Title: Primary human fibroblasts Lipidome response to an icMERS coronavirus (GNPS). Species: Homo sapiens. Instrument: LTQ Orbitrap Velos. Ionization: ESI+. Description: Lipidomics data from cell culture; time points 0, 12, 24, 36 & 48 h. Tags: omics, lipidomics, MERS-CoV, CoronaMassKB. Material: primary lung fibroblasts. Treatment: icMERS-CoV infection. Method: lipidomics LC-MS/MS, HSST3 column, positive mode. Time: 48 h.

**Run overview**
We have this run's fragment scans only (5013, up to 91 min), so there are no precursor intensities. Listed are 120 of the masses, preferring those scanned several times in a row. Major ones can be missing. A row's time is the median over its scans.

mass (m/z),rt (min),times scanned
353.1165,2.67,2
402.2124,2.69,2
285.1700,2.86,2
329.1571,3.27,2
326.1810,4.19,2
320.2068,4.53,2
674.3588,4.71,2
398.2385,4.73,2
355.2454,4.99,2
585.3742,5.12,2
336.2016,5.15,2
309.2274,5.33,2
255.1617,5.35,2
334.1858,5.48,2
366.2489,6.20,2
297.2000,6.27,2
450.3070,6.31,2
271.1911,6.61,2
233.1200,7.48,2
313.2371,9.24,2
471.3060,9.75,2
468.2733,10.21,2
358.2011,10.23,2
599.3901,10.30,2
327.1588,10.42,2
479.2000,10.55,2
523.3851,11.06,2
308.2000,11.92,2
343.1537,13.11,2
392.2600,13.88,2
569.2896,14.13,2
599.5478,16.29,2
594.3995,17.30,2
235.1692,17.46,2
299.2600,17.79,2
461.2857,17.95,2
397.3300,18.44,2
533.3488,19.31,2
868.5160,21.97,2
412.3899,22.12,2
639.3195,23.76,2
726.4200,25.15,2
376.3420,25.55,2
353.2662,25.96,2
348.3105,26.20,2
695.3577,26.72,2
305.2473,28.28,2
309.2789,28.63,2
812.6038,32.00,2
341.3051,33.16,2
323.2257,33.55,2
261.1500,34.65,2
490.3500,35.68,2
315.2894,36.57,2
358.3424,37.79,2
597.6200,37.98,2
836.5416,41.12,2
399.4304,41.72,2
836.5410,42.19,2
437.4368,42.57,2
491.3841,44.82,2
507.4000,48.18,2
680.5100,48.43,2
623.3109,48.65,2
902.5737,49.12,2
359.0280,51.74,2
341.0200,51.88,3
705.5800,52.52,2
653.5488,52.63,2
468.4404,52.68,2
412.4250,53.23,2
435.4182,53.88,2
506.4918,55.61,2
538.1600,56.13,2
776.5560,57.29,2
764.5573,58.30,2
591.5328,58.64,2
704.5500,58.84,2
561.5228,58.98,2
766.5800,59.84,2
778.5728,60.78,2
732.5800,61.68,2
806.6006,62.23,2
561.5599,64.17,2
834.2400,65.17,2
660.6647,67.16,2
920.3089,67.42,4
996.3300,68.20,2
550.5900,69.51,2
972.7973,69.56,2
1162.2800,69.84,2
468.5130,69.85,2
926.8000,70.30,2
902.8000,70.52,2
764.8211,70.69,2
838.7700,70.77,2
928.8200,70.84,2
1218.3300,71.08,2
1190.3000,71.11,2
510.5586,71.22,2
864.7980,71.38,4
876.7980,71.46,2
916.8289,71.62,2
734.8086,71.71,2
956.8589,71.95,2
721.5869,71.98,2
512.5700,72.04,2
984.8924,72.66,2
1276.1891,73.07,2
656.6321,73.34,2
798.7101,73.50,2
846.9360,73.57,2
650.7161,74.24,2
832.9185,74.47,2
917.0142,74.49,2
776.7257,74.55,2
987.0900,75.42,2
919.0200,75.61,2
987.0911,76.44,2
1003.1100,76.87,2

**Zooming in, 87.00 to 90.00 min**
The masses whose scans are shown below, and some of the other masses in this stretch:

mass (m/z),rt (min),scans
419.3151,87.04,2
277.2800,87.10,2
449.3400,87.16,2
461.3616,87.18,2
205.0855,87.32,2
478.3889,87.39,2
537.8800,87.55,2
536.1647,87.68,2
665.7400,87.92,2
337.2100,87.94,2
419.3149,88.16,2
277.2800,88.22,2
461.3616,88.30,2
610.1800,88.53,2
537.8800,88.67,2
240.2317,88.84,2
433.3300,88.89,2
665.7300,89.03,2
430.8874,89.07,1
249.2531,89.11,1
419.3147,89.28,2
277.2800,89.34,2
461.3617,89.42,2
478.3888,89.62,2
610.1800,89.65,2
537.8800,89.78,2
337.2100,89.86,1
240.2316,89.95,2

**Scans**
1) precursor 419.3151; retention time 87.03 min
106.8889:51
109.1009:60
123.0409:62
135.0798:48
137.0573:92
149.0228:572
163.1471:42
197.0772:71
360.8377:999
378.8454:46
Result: Fragments: 163.1471 C12H19+, 149.0228 C8H5O3+, 135.0798 C9H11O+, 109.1009 C8H13+. Ion C26H43O4+, likely [M+H]+ of C26H42O4; structure open.

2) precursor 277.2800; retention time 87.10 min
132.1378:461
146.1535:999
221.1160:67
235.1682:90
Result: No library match. No formula scored well.

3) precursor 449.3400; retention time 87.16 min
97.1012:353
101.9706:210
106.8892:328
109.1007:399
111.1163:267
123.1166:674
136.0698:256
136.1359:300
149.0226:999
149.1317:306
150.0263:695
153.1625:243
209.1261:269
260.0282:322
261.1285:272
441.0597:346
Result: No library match. No formula scored well. Low-mass fragments fit 153.1625 C11H21+, 123.1166 C9H15+, 111.1163 C8H15+, 109.1007 C8H13+, 97.1012 C7H13+.

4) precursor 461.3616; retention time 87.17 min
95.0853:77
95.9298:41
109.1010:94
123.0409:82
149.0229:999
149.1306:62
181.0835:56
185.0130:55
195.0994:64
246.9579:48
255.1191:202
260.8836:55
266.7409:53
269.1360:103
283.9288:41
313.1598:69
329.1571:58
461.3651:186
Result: Ion C29H49O4+, likely [M+H]+ of C29H48O4; structure open. Estimated probability 0.91. Class: Benzene and substituted derivatives. A better scan would help confirm this.
Ranked candidates for C29H48O4 [M+H]+:
22% 1-O-decyl 2-O-undecyl benzene-1,2-dicarboxylate, CCCCCCCCCCCOC(=O)c1ccccc1C(=O)OCCCCCCCCCC
4% CCCCCCCCCCCCCCOC(=O)c1ccccc1C(=O)OC(C(C)C)C(C)C
3% 2-O-heptan-2-yl 1-O-tetradecyl benzene-1,2-dicarboxylate, CCCCCCCCCCCCCCOC(=O)c1ccccc1C(=O)OC(C)CCCCC
3% 1-O-decyl 2-O-(9-methyldecyl) benzene-1,2-dicarboxylate, CCCCCCCCCCOC(=O)c1ccccc1C(=O)OCCCCCCCCC(C)C
68% not listed

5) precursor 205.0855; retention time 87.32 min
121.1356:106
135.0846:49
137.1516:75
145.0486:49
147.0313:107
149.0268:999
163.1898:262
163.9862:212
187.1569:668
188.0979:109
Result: Ion formula probably C12H13O3+. A better scan would help confirm this. Some main peaks are unassigned, so the spectrum may be mixed.

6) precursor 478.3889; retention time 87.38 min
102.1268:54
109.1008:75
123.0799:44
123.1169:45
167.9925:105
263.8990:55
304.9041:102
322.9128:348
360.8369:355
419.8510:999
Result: Ion formula probably C29H52NO4+. A better scan would help confirm this. Some main peaks are unassigned, so the spectrum may be mixed.

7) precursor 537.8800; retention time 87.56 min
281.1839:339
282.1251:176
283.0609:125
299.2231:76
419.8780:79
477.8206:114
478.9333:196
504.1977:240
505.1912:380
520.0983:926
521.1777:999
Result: Likely inorganic or metal-containing ion. A better scan would help confirm this. Estimated probability 0.78.

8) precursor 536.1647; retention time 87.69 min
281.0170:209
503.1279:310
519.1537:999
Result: Likely siloxane background ion. A better scan would help confirm this. Estimated probability 0.93.

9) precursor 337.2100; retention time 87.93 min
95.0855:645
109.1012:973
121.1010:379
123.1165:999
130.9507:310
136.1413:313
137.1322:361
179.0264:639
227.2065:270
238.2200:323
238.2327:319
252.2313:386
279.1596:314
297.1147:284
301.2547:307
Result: Ion formula probably C18H29N2O4+. Estimated probability 0.61.

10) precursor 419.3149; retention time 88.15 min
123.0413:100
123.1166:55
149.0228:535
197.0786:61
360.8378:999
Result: Ion formula probably C26H43O4+. A better scan would help confirm this. Some main peaks are unassigned, so the spectrum may be mixed.

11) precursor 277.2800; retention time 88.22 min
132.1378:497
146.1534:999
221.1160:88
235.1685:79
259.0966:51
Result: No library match. No formula scored well.

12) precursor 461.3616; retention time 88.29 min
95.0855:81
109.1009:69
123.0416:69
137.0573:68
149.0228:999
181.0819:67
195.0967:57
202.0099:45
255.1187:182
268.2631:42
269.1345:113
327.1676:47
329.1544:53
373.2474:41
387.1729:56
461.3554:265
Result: Ion formula probably C29H49O4+. A better scan would help confirm this. Estimated probability 0.72.
Ranked candidates for C29H48O4 [M+H]+:
13% 1-O-decyl 2-O-undecyl benzene-1,2-dicarboxylate, CCCCCCCCCCCOC(=O)c1ccccc1C(=O)OCCCCCCCCCC
4% 1-O-decyl 2-O-(9-methyldecyl) benzene-1,2-dicarboxylate, CCCCCCCCCCOC(=O)c1ccccc1C(=O)OCCCCCCCCC(C)C
3% 1-O-hexadecyl 2-O-(3-methylbutyl) benzene-1,2-dicarboxylate, CCCCCCCCCCCCCCCCOC(=O)c1ccccc1C(=O)OCCC(C)C
80% not listed

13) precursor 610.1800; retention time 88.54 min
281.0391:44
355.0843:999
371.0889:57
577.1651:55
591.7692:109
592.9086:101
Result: Likely siloxane background ion. A better scan would help confirm this. Estimated probability 0.93.

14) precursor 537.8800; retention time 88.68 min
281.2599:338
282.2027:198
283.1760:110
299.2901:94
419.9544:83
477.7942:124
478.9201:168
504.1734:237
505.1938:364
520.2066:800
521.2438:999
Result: Likely inorganic or metal-containing ion. A better scan would help confirm this. Estimated probability 0.78.

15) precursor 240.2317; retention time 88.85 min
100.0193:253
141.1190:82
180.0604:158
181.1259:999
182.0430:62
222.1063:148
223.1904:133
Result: Ion formula probably C15H30NO+. A better scan would help confirm this. Some main peaks are unassigned, so the spectrum may be mixed.

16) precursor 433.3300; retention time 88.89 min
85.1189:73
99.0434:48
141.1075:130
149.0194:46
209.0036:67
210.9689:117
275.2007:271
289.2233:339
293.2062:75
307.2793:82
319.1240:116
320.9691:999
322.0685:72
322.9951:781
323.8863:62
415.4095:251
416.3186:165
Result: Fragment formulas: 275.2007 C18H27O2+, 99.0434 C5H7O2+. Ion formula probably C27H45O4+. Some main peaks are unassigned, so the spectrum may be mixed.

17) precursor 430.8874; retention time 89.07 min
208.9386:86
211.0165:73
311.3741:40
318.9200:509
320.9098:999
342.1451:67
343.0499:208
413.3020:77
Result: Likely inorganic or metal-containing ion. Estimated probability 0.80.

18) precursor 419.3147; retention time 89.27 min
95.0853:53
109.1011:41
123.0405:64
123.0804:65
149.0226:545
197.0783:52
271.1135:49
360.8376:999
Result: Peaks explained: 149.0226 C8H5O3+, 123.0804 C8H11O+, 109.1011 C8H13+, 95.0853 C7H11+. Ion C26H43O4+, likely [M+H]+ of C26H42O4; structure open. Some main peaks are unassigned, so the spectrum may be mixed.

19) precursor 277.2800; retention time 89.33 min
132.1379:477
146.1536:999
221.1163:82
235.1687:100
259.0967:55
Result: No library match. No formula scored well.

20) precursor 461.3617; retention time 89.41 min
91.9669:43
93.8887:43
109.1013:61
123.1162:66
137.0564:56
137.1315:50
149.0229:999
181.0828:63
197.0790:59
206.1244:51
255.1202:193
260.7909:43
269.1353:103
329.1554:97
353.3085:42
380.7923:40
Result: Ion formula probably C29H49O4+. A better scan would help confirm this. Estimated probability 0.72.
Ranked candidates for C29H48O4 [M+H]+:
13% 1-O-decyl 2-O-undecyl benzene-1,2-dicarboxylate, CCCCCCCCCCCOC(=O)c1ccccc1C(=O)OCCCCCCCCCC
4% 1-O-decyl 2-O-(9-methyldecyl) benzene-1,2-dicarboxylate, CCCCCCCCCCOC(=O)c1ccccc1C(=O)OCCCCCCCCC(C)C
3% 1-O-hexadecyl 2-O-(3-methylbutyl) benzene-1,2-dicarboxylate, CCCCCCCCCCCCCCCCOC(=O)c1ccccc1C(=O)OCCC(C)C
3% 2-O-(8-methylnonyl) 1-O-undecyl benzene-1,2-dicarboxylate, CCCCCCCCCCCOC(=O)c1ccccc1C(=O)OCCCCCCCC(C)C
77% not listed

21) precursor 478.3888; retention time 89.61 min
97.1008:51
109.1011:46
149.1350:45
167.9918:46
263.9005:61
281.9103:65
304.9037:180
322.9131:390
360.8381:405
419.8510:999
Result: Ion formula probably C29H52NO4+. A better scan would help confirm this. Some main peaks are unassigned, so the spectrum may be mixed.

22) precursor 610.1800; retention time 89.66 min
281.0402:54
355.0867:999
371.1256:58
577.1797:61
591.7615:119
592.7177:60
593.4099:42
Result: Likely siloxane background ion. A better scan would help confirm this. Estimated probability 0.93.

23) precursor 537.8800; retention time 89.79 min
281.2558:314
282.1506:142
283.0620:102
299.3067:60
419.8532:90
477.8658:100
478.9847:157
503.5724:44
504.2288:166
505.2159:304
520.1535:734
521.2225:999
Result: Likely inorganic or metal-containing ion. A better scan would help confirm this. Estimated probability 0.78.

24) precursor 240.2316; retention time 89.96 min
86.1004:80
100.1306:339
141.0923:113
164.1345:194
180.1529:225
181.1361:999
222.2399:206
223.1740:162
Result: Ion formula probably C15H30NO+. A better scan would help confirm this. Some main peaks are unassigned, so the spectrum may be mixed.

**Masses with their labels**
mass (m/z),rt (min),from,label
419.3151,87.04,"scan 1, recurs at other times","probably C26H42O4 [M+H]+ (perhaps background, or a peak's tail)"
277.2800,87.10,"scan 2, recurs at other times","not assigned (perhaps background, or a peak's tail)"
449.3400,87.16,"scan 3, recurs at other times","not assigned (perhaps background, or a peak's tail)"
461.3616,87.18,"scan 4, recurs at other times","probably C29H48O4 [M+H]+ (perhaps background, or a peak's tail)"
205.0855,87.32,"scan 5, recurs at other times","tentatively C12H13O3+ (the spectrum may be mixed) (perhaps background, or a peak's tail)"
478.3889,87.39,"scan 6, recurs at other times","tentatively C29H52NO4+ (the spectrum may be mixed) (perhaps background, or a peak's tail)"
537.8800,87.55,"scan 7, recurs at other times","probably an inorganic or metal-containing ion (perhaps background, or a peak's tail)"
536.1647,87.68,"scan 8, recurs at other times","probably a siloxane background ion (perhaps background, or a peak's tail)"
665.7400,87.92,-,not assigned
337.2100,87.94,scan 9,tentatively C18H29N2O4+
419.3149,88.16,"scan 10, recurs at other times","tentatively C26H43O4+ (the spectrum may be mixed) (perhaps background, or a peak's tail)"
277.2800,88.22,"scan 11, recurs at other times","not assigned (perhaps background, or a peak's tail)"
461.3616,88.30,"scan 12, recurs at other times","tentatively C29H49O4+ (perhaps background, or a peak's tail)"
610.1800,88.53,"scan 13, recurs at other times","probably a siloxane background ion (perhaps background, or a peak's tail)"
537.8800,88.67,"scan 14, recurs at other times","probably an inorganic or metal-containing ion (perhaps background, or a peak's tail)"
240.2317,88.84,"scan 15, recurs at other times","tentatively C15H30NO+ (the spectrum may be mixed) (perhaps background, or a peak's tail)"
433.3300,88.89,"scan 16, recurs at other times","tentatively C27H45O4+ (the spectrum may be mixed) (perhaps background, or a peak's tail)"
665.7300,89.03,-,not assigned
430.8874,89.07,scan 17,probably an inorganic or metal-containing ion
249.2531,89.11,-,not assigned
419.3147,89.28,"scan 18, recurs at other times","probably C26H42O4 [M+H]+ (the spectrum may be mixed) (perhaps background, or a peak's tail)"
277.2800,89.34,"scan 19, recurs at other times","not assigned (perhaps background, or a peak's tail)"
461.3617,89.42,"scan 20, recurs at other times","tentatively C29H49O4+ (perhaps background, or a peak's tail)"
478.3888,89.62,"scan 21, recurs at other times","tentatively C29H52NO4+ (the spectrum may be mixed) (perhaps background, or a peak's tail)"
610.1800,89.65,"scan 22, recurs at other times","probably a siloxane background ion (perhaps background, or a peak's tail)"
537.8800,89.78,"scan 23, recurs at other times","probably an inorganic or metal-containing ion (perhaps background, or a peak's tail)"
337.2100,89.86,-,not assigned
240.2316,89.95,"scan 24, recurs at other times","tentatively C15H30NO+ (the spectrum may be mixed) (perhaps background, or a peak's tail)"